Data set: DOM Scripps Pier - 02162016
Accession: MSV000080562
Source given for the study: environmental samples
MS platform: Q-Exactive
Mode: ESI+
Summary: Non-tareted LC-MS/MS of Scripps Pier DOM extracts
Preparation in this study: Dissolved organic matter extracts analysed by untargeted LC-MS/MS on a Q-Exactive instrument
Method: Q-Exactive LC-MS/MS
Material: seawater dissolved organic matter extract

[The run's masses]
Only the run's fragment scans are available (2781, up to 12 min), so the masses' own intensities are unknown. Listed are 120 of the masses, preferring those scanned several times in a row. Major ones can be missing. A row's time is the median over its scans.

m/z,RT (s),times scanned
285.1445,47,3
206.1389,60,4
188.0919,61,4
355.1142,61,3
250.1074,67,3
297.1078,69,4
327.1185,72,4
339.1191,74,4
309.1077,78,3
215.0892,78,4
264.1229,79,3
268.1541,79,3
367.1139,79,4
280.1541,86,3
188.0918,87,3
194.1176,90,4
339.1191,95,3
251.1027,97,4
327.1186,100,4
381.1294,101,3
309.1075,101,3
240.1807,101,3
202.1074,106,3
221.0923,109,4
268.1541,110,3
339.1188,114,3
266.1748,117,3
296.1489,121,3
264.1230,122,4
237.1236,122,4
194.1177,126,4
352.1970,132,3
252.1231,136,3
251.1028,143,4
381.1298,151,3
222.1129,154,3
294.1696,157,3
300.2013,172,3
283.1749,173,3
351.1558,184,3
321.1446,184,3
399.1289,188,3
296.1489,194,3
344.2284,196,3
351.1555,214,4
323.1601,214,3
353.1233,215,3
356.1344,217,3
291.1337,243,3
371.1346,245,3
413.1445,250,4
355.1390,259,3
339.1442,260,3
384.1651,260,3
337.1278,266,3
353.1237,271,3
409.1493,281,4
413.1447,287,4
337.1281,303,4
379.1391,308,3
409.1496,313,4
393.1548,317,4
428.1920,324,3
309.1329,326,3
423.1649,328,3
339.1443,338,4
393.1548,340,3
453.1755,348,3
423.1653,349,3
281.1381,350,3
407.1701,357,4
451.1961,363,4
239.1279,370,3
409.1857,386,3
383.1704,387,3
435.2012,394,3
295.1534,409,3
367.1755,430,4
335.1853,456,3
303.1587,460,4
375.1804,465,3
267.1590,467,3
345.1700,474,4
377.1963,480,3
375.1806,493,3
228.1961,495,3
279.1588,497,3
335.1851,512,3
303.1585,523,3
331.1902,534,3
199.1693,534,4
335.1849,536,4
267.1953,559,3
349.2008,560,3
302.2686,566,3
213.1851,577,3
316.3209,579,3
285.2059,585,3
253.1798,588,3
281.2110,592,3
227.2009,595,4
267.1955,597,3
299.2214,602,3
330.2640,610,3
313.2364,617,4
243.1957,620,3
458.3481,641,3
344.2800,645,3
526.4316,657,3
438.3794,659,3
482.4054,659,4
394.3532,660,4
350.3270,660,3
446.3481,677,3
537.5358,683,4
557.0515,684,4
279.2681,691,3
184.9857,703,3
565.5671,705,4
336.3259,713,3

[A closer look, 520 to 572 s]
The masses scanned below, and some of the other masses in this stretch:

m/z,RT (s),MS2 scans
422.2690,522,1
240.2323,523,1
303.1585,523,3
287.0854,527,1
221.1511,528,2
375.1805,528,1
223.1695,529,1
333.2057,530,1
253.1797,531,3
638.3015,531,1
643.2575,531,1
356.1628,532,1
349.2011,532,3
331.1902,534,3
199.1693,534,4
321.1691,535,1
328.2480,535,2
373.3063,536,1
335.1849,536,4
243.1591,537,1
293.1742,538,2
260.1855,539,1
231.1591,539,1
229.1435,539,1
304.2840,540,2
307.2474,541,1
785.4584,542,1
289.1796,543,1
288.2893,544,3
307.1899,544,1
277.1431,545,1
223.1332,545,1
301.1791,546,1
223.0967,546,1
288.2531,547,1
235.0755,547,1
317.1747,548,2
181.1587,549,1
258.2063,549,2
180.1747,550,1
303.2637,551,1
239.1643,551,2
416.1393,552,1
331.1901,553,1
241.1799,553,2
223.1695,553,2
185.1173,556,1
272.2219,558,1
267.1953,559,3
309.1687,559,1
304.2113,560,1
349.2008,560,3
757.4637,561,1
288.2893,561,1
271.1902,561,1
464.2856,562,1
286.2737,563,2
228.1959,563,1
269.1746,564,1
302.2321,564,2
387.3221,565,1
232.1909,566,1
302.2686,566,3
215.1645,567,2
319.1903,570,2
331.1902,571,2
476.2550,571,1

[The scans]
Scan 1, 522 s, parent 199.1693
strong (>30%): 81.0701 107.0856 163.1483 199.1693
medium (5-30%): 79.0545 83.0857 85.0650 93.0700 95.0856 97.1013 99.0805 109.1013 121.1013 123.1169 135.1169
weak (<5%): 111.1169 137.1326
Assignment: The ion is C12H23O2+. Estimated probability 1.00.
Peak formulas, by exact mass:
  79.0545 = C6H7+
  81.0701 = C6H9+
  83.0857 = C6H11+
  85.0650 = C5H9O+
  93.0700 = C7H9+
  95.0856 = C7H11+
  97.1013 = C7H13+
  99.0805 = C6H11O+
  107.0856 = C8H11+
  109.1013 = C8H13+
  111.1169 = C8H15+
  121.1013 = C9H13+
  123.1169 = C9H15+
  135.1169 = C10H15+
  137.1326 = C10H17+
  163.1483 = C12H19+
  199.1693 = C12H23O2+ precursor

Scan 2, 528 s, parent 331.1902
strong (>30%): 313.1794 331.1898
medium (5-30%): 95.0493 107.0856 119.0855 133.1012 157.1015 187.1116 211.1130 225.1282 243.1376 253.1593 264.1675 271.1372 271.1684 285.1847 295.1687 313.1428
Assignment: The ion is C20H27O4+. Estimated probability 1.00.
Peak formulas, by exact mass:
  95.0493 = C6H7O+
  107.0856 = C8H11+
  119.0855 = C9H11+
  133.1012 = C10H13+
  157.1015 = C12H13+
  187.1116 = C13H15O+
  211.1130 = C15H15O+
  225.1282 = C16H17O+
  243.1376 = C16H19O2+
  253.1593 = C18H21O+
  285.1847 = C19H25O2+
  295.1687 = C20H23O2+
  313.1794 = C20H25O3+
  331.1898 = C20H27O4+ precursor

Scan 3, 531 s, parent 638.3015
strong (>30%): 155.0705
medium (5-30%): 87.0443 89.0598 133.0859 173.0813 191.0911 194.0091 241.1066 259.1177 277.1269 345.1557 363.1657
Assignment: [M+NH4]+ of C28H44O15, probably CC(O)CC(=O)OC(C)CC(=O)OC(C)CC(=O)OC(C)CC(=O)OC(C)CC(=O)OC(C)CC(=O)OC(C)CC(=O)O. Estimated probability 0.74. Likely class: Carboxylic acids and derivatives.
Ranked candidates for C28H44O15 [M+NH4]+:
  CC(O)CC(=O)OC(C)CC(=O)OC(C)CC(=O)OC(C)CC(=O)OC(C)CC(=O)OC(C)CC(=O)OC(C)CC(=O)O, p=74%
  not listed, p=26%
Peak formulas, by exact mass:
  87.0443 = C4H7O2+
  89.0598 = C4H9O2+
  133.0859 = C6H13O3+ (piece *C(C)OC(=O)CC(C)O)
  155.0705 = C8H11O3+
  173.0813 = C8H13O4+
  191.0911 = C8H15O5+
  241.1066 = C12H17O5+
  259.1177 = C12H19O6+
  345.1557 = C16H25O8+
  363.1657 = C16H27O9+

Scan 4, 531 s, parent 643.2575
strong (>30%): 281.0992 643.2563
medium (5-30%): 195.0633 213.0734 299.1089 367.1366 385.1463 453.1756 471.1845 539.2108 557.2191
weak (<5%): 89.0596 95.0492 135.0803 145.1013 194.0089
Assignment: Appears at about the same time as scan 3, and the two masses fit one molecule, C28H44O15, as [M+NH4]+ there and [M+Na]+ here. [M+Na]+ of C28H44O15, probably CC(O)CC(=O)OC(C)CC(=O)OC(C)CC(=O)OC(C)CC(=O)OC(C)CC(=O)OC(C)CC(=O)OC(C)CC(=O)O. Estimated probability 0.78. Likely class: Carboxylic acids and derivatives.
Ranked candidates for C28H44O15 [M+Na]+:
  CC(O)CC(=O)OC(C)CC(=O)OC(C)CC(=O)OC(C)CC(=O)OC(C)CC(=O)OC(C)CC(=O)OC(C)CC(=O)O, p=78%
  not listed, p=22%
Peak formulas, by exact mass:
  89.0596 = C4H9O2+
  95.0492 = C6H7O+
  135.0803 = C9H11O+
  145.1013 = C11H13+
  195.0633 = C8H12NaO4+
  213.0734 = C8H14NaO5+
  281.0992 = C12H18NaO6+
  367.1366 = C16H24NaO8+
  385.1463 = C16H26NaO9+
  453.1756 = C22H29O10+
  471.1845 = C20H32NaO11+
  539.2108 = C24H36NaO12+
  643.2563 = C28H44NaO15+ precursor

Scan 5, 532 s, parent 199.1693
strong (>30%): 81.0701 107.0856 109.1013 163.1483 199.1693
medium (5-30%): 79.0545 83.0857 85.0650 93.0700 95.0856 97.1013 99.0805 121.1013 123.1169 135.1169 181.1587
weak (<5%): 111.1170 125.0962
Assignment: The ion is C12H23O2+. Estimated probability 1.00.
Peak formulas, by exact mass:
  79.0545 = C6H7+
  81.0701 = C6H9+
  83.0857 = C6H11+
  85.0650 = C5H9O+
  93.0700 = C7H9+
  95.0856 = C7H11+
  97.1013 = C7H13+
  99.0805 = C6H11O+
  107.0856 = C8H11+
  109.1013 = C8H13+
  111.1170 = C8H15+
  121.1013 = C9H13+
  123.1169 = C9H15+
  125.0962 = C8H13O+
  135.1169 = C10H15+
  163.1483 = C12H19+
  181.1587 = C12H21O+
  199.1693 = C12H23O2+ precursor

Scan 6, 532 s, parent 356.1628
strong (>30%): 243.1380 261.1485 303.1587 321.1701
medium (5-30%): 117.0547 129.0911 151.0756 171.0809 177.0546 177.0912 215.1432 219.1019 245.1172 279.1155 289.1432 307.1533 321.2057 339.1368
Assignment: Tentative composition C18H27ClNO4+. Estimated probability 0.76.
Peak formulas, by exact mass:
  117.0547 = C5H9O3+
  129.0911 = C7H13O2+
  151.0756 = C9H11O2+
  171.0809 = C12H11O+
  177.0546 = C10H9O3+
  177.0912 = C11H13O2+
  215.1432 = C15H19O+
  219.1019 = C13H15O3+
  243.1380 = C16H19O2+
  245.1172 = C15H17O3+
  261.1485 = C16H21O3+
  279.1155 = C16H20ClO2+
  339.1368 = C18H24ClO4+

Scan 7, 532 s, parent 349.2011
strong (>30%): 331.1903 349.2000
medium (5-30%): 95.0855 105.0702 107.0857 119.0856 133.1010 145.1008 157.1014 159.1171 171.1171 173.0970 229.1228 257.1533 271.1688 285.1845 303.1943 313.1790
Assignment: The ion is C20H29O5+. Estimated probability 1.00.
Peak formulas, by exact mass:
  95.0855 = C7H11+
  105.0702 = C8H9+
  107.0857 = C8H11+
  119.0856 = C9H11+
  133.1010 = C10H13+
  145.1008 = C11H13+
  157.1014 = C12H13+
  159.1171 = C12H15+
  171.1171 = C13H15+
  173.0970 = C12H13O+
  229.1228 = C15H17O2+
  257.1533 = C17H21O2+
  271.1688 = C18H23O2+
  285.1845 = C19H25O2+
  331.1903 = C20H27O4+
  349.2000 = C20H29O5+ precursor

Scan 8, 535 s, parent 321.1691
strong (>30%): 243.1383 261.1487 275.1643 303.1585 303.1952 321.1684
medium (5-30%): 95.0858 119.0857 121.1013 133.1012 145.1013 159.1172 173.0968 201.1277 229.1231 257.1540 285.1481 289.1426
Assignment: Ion C18H25O5+, likely [M+H]+ of C18H24O5; structure open. Estimated probability 0.85.
Peak formulas, by exact mass:
  95.0858 = C7H11+
  119.0857 = C9H11+
  121.1013 = C9H13+
  133.1012 = C10H13+
  145.1013 = C11H13+
  159.1172 = C12H15+
  173.0968 = C12H13O+
  201.1277 = C14H17O+
  229.1231 = C15H17O2+
  243.1383 = C16H19O2+
  257.1540 = C17H21O2+
  261.1487 = C16H21O3+
  275.1643 = C17H23O3+
  285.1481 = C18H21O3+
  303.1585 = C18H23O4+
  321.1684 = C18H25O5+ precursor

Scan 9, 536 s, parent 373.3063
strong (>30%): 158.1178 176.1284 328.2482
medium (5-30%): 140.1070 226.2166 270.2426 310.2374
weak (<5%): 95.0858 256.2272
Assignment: Tentative composition C20H41N2O4+. Estimated probability 0.71.
Peak formulas, by exact mass:
  95.0858 = C7H11+
  140.1070 = C8H14NO+
  158.1178 = C8H16NO2+
  176.1284 = C8H18NO3+
  226.2166 = C14H28NO+
  256.2272 = C15H30NO2+
  270.2426 = C16H32NO2+
  310.2374 = C18H32NO3+
  328.2482 = C18H34NO4+

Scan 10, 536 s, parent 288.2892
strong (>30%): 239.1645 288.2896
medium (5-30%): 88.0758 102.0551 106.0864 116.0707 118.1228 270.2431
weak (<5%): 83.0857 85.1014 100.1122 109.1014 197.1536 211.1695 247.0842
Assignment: Tentative composition C17H38NO2+. This scan alone may not settle the call.

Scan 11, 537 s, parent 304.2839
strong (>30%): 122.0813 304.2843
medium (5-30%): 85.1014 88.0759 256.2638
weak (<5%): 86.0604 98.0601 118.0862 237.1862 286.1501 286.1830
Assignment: Tentatively N,N-bis(2-hydroxyethyl)tridecan-1-amine oxide, CCCCCCCCCCCCC[N+]([O-])(CCO)CCO or a related isomer (C17H37NO3, [M+H]+). Estimated probability 0.62. Likely class: Organonitrogen compounds.
Peak formulas, by exact mass:
  85.1014 = C6H13+
  86.0604 = C4H8NO+
  88.0759 = C4H10NO+
  98.0601 = C5H8NO+
  118.0862 = C5H12NO2+
  122.0813 = C4H12NO3+
  256.2638 = C16H34NO+
  304.2843 = C17H38NO3+ precursor

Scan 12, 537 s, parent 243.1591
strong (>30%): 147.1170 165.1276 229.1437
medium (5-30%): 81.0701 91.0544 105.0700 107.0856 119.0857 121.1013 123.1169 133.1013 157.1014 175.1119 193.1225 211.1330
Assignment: A weak lead: FA 12:2;O2 methyl ester, C13H22O4, [M+H]+. Estimated probability 0.55.
Peak formulas, by exact mass:
  81.0701 = C6H9+
  91.0544 = C7H7+
  105.0700 = C8H9+
  107.0856 = C8H11+
  119.0857 = C9H11+
  121.1013 = C9H13+
  123.1169 = C9H15+
  133.1013 = C10H13+
  147.1170 = C11H15+
  157.1014 = C12H13+
  165.1276 = C11H17O+
  175.1119 = C12H15O+
  193.1225 = C12H17O2+
  211.1330 = C12H19O3+
  229.1437 = C12H21O4+

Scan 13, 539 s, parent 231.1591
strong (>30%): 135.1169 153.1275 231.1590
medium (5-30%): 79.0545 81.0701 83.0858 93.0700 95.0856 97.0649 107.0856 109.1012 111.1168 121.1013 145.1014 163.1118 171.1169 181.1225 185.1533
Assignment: Tentatively 11-methoxy-11-oxoundecanoic acid, COC(=O)CCCCCCCCCC(=O)O or a related isomer (C12H22O4, [M+H]+). Estimated probability 0.51.
Ranked candidates for C12H22O4 [M+H]+:
  11-methoxy-11-oxoundecanoic acid, COC(=O)CCCCCCCCCC(=O)O, p=18%
  Dodecanedioic acid, O=C(O)CCCCCCCCCCC(=O)O, p=13%
  not listed, p=69%
Peak formulas, by exact mass:
  79.0545 = C6H7+
  81.0701 = C6H9+
  83.0858 = C6H11+
  93.0700 = C7H9+
  95.0856 = C7H11+
  97.0649 = C6H9O+
  107.0856 = C8H11+
  109.1012 = C8H13+
  111.1168 = C8H15+
  121.1013 = C9H13+
  135.1169 = C10H15+
  145.1014 = C11H13+
  153.1275 = C10H17O+
  163.1118 = C11H15O+
  181.1225 = C11H17O2+
  185.1533 = C11H21O2+
  231.1590 = C12H23O4+ precursor

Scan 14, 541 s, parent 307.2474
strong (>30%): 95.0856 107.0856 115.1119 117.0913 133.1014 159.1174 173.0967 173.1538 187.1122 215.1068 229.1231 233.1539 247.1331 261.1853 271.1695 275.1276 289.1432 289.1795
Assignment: The ion is C16H35O5+. This scan alone may not settle the call.

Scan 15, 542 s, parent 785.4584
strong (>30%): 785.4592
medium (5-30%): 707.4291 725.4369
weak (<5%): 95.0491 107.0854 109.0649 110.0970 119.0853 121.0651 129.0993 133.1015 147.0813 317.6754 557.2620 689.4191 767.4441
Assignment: Mass differences fit C2H4O2 to 725.4369. Low-mass fragments fit 133.1015 C10H13+, 121.0651 C8H9O+, 119.0853 C9H11+, 110.0970 C7H12N+, 109.0649 C7H9O+, 107.0854 C8H11+, 95.0491 C6H7O+.

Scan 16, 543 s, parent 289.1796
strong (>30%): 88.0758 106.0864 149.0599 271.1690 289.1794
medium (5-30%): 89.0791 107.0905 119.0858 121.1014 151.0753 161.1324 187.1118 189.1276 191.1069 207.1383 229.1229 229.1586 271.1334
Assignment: The ion is C18H25O3+. Estimated probability 0.98.
Peak formulas, by exact mass:
  119.0858 = C9H11+
  121.1014 = C9H13+
  149.0599 = C9H9O2+
  151.0753 = C9H11O2+
  161.1324 = C12H17+
  187.1118 = C13H15O+
  189.1276 = C13H17O+
  191.1069 = C12H15O2+
  207.1383 = C13H19O2+
  229.1229 = C15H17O2+
  229.1586 = C16H21O+
  271.1690 = C18H23O2+
  289.1794 = C18H25O3+ precursor

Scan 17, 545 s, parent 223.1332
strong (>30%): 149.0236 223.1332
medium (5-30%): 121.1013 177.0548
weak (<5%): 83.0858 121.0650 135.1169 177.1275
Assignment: Ion C13H19O3+, likely [M+H]+ of C13H18O3; structure open. Some main peaks are unassigned, so the spectrum may be mixed.

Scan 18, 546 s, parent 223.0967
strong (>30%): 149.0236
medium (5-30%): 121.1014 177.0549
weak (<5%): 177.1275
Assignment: Tentatively Diethyl phthalate, CCOC(=O)c1ccccc1C(=O)OCC or a related isomer (C12H14O4, [M+H]+). Estimated probability 0.60.
Ranked candidates for C12H14O4 [M+H]+:
  Diethyl phthalate, CCOC(=O)c1ccccc1C(=O)OCC, p=46%
  not listed, p=54%
Peak formulas, by exact mass:
  121.1014 = C9H13+
  149.0236 = C8H5O3+
  177.0549 = C10H9O3+

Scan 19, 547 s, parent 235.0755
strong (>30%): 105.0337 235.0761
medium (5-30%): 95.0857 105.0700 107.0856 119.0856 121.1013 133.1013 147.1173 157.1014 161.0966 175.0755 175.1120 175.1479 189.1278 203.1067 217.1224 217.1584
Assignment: Tentative composition C16H11O2+.

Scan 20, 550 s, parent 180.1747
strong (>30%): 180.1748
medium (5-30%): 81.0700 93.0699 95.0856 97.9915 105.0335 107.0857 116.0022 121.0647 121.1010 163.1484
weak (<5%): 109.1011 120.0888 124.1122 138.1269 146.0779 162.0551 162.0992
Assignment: The ion is C12H22N+. May be an in-source fragment. Estimated probability 0.94.
Peak formulas, by exact mass:
  81.0700 = C6H9+
  93.0699 = C7H9+
  95.0856 = C7H11+
  107.0857 = C8H11+
  109.1011 = C8H13+
  121.1010 = C9H13+
  124.1122 = C8H14N+
  138.1269 = C9H16N+
  163.1484 = C12H19+
  180.1748 = C12H22N+ precursor

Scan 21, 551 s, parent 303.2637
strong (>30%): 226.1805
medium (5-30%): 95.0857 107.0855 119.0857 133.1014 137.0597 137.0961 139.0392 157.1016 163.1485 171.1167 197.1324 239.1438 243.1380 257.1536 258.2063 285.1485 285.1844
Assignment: Mass differences fit C2H7N to 258.2063. Low-mass fragments fit 95.0857 C7H11+. Candidate ion formulas, none certain: C16H35N2O3+ 0.11.

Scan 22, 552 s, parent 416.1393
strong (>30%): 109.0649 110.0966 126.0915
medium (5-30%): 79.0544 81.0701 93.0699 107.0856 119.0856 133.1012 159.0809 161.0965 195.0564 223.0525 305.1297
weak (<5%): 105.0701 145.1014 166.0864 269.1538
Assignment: Low-mass fragments fit 133.1012 C10H13+, 126.0915 C7H12NO+, 119.0856 C9H11+, 110.0966 C7H12N+, 109.0649 C7H9O+, 107.0856 C8H11+, 93.0699 C7H9+, 81.0701 C6H9+, 79.0544 C6H7+.

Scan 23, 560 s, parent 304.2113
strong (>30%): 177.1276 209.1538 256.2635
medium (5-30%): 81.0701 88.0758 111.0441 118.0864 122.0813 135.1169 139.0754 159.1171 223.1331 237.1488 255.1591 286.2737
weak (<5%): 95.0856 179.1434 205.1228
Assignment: Tentative composition C15H30NO5+. This scan alone may not settle the call. Estimated probability 0.81.
Peak formulas, by exact mass:
  81.0701 = C6H9+
  95.0856 = C7H11+
  111.0441 = C6H7O2+
  135.1169 = C10H15+
  139.0754 = C8H11O2+
  159.1171 = C12H15+
  177.1276 = C12H17O+
  179.1434 = C12H19O+
  205.1228 = C13H17O2+
  209.1538 = C13H21O2+
  223.1331 = C13H19O3+
  237.1488 = C14H21O3+
  255.1591 = C14H23O4+

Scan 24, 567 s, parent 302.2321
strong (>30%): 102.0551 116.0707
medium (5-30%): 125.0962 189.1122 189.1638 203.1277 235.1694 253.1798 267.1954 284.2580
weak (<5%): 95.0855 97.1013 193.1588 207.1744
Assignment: The ion is C16H32NO4+. Estimated probability 0.92.
Peak formulas, by exact mass:
  95.0855 = C7H11+
  97.1013 = C7H13+
  125.0962 = C8H13O+
  189.1122 = C9H17O4+
  189.1638 = C14H21+
  193.1588 = C13H21O+
  203.1277 = C10H19O4+
  207.1744 = C14H23O+
  235.1694 = C15H23O2+
  253.1798 = C15H25O3+
  267.1954 = C16H27O3+

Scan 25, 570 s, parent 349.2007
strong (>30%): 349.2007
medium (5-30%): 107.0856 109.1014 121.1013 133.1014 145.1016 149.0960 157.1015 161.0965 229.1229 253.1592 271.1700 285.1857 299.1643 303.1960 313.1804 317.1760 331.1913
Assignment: The ion is C20H29O5+. Estimated probability 1.00.
Peak formulas, by exact mass:
  107.0856 = C8H11+
  109.1014 = C8H13+
  121.1013 = C9H13+
  133.1014 = C10H13+
  145.1016 = C11H13+
  149.0960 = C10H13O+
  157.1015 = C12H13+
  161.0965 = C11H13O+
  229.1229 = C15H17O2+
  253.1592 = C18H21O+
  271.1700 = C18H23O2+
  285.1857 = C19H25O2+
  299.1643 = C19H23O3+
  303.1960 = C19H27O3+
  313.1804 = C20H25O3+
  317.1760 = C19H25O4+
  331.1913 = C20H27O4+
  349.2007 = C20H29O5+ precursor

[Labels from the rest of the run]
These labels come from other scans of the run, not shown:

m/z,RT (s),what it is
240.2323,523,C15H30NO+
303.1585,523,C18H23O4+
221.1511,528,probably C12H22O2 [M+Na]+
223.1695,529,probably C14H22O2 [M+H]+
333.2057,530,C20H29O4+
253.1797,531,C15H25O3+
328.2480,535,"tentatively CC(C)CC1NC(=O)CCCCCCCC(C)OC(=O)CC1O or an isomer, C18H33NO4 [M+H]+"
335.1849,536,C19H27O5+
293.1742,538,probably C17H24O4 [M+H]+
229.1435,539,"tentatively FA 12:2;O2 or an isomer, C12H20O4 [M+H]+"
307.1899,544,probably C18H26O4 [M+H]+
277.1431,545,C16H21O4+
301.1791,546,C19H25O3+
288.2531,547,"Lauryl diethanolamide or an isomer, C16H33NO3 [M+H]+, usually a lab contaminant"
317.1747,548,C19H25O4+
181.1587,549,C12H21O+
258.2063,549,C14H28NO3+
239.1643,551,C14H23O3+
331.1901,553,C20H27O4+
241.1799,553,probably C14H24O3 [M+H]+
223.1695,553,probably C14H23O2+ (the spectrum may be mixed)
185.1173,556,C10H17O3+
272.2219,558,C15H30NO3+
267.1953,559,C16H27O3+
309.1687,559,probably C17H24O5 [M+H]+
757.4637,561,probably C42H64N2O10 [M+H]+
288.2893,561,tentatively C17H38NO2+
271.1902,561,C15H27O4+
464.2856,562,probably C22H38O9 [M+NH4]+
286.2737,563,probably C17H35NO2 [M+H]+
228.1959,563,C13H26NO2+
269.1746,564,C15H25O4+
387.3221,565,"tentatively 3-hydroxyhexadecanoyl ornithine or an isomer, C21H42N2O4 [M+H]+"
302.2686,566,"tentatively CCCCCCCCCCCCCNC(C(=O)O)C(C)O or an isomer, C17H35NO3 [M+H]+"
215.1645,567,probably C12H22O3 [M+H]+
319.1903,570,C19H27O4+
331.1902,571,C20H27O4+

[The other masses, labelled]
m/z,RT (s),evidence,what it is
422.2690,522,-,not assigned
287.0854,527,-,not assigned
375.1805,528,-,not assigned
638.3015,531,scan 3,"likely CC(O)CC(=O)OC(C)CC(=O)OC(C)CC(=O)OC(C)CC(=O)OC(C)CC(=O)OC(C)CC(=O)OC(C)CC(=O)O, C28H44O15 [M+NH4]+, usually a lab contaminant"
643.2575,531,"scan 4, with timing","probably [M+Na]+ of the molecule that gives 638.3015 (C28H44O15), usually a lab contaminant"
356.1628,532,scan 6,tentatively C18H27ClNO4+
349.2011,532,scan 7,C20H29O5+
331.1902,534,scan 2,C20H27O4+
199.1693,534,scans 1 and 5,C12H23O2+
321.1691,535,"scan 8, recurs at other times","probably C18H24O5 [M+H]+ (perhaps background, or a peak's tail)"
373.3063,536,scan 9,tentatively C20H41N2O4+
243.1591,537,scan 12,"tentatively FA 12:2;O2 methyl ester, C13H22O4 [M+H]+"
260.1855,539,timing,probably [M+NH4]+ of the molecule that gives 243.1591 (tentatively FA 12:2;O2 methyl ester)
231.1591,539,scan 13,"tentatively 11-methoxy-11-oxoundecanoic acid or an isomer, C12H22O4 [M+H]+"
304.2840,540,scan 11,"tentatively N,N-bis(2-hydroxyethyl)tridecan-1-amine oxide or an isomer, C17H37NO3 [M+H]+, usually a lab contaminant"
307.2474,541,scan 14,probably C16H35O5+
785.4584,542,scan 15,not assigned
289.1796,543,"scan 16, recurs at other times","C18H25O3+ (perhaps background, or a peak's tail)"
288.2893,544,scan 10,tentatively C17H38NO2+
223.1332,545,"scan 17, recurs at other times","probably C13H18O3 [M+H]+ (the spectrum may be mixed) (perhaps background, or a peak's tail)"
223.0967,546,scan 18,"tentatively Diethyl phthalate or an isomer, C12H14O4 [M+H]+, usually a lab contaminant"
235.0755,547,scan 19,tentatively C16H11O2+
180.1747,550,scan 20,C12H22N+
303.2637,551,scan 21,not assigned
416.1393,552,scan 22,not assigned
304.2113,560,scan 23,tentatively C15H30NO5+
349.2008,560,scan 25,C20H29O5+
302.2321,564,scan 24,C16H32NO4+
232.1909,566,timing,probably [M+NH4]+ of the molecule that gives 215.1645 (C12H22O3)
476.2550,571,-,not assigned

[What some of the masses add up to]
- At 531 s, 2 masses probably come from one molecule, likely CC(O)CC(=O)OC(C)CC(=O)OC(C)CC(=O)OC(C)CC(=O)OC(C)CC(=O)OC(C)CC(=O)OC(C)CC(=O)O (C28H44O15), usually a lab contaminant: 638.3015 [M+NH4]+ and 643.2575 [M+Na]+.
- At 537 s, 2 masses probably come from one molecule, tentatively FA 12:2;O2 methyl ester (C13H22O4): 243.1591 [M+H]+ and 260.1855 [M+NH4]+.
- At 567 s, 2 masses probably come from one molecule, C12H22O3: 215.1645 [M+H]+ and 232.1909 [M+NH4]+.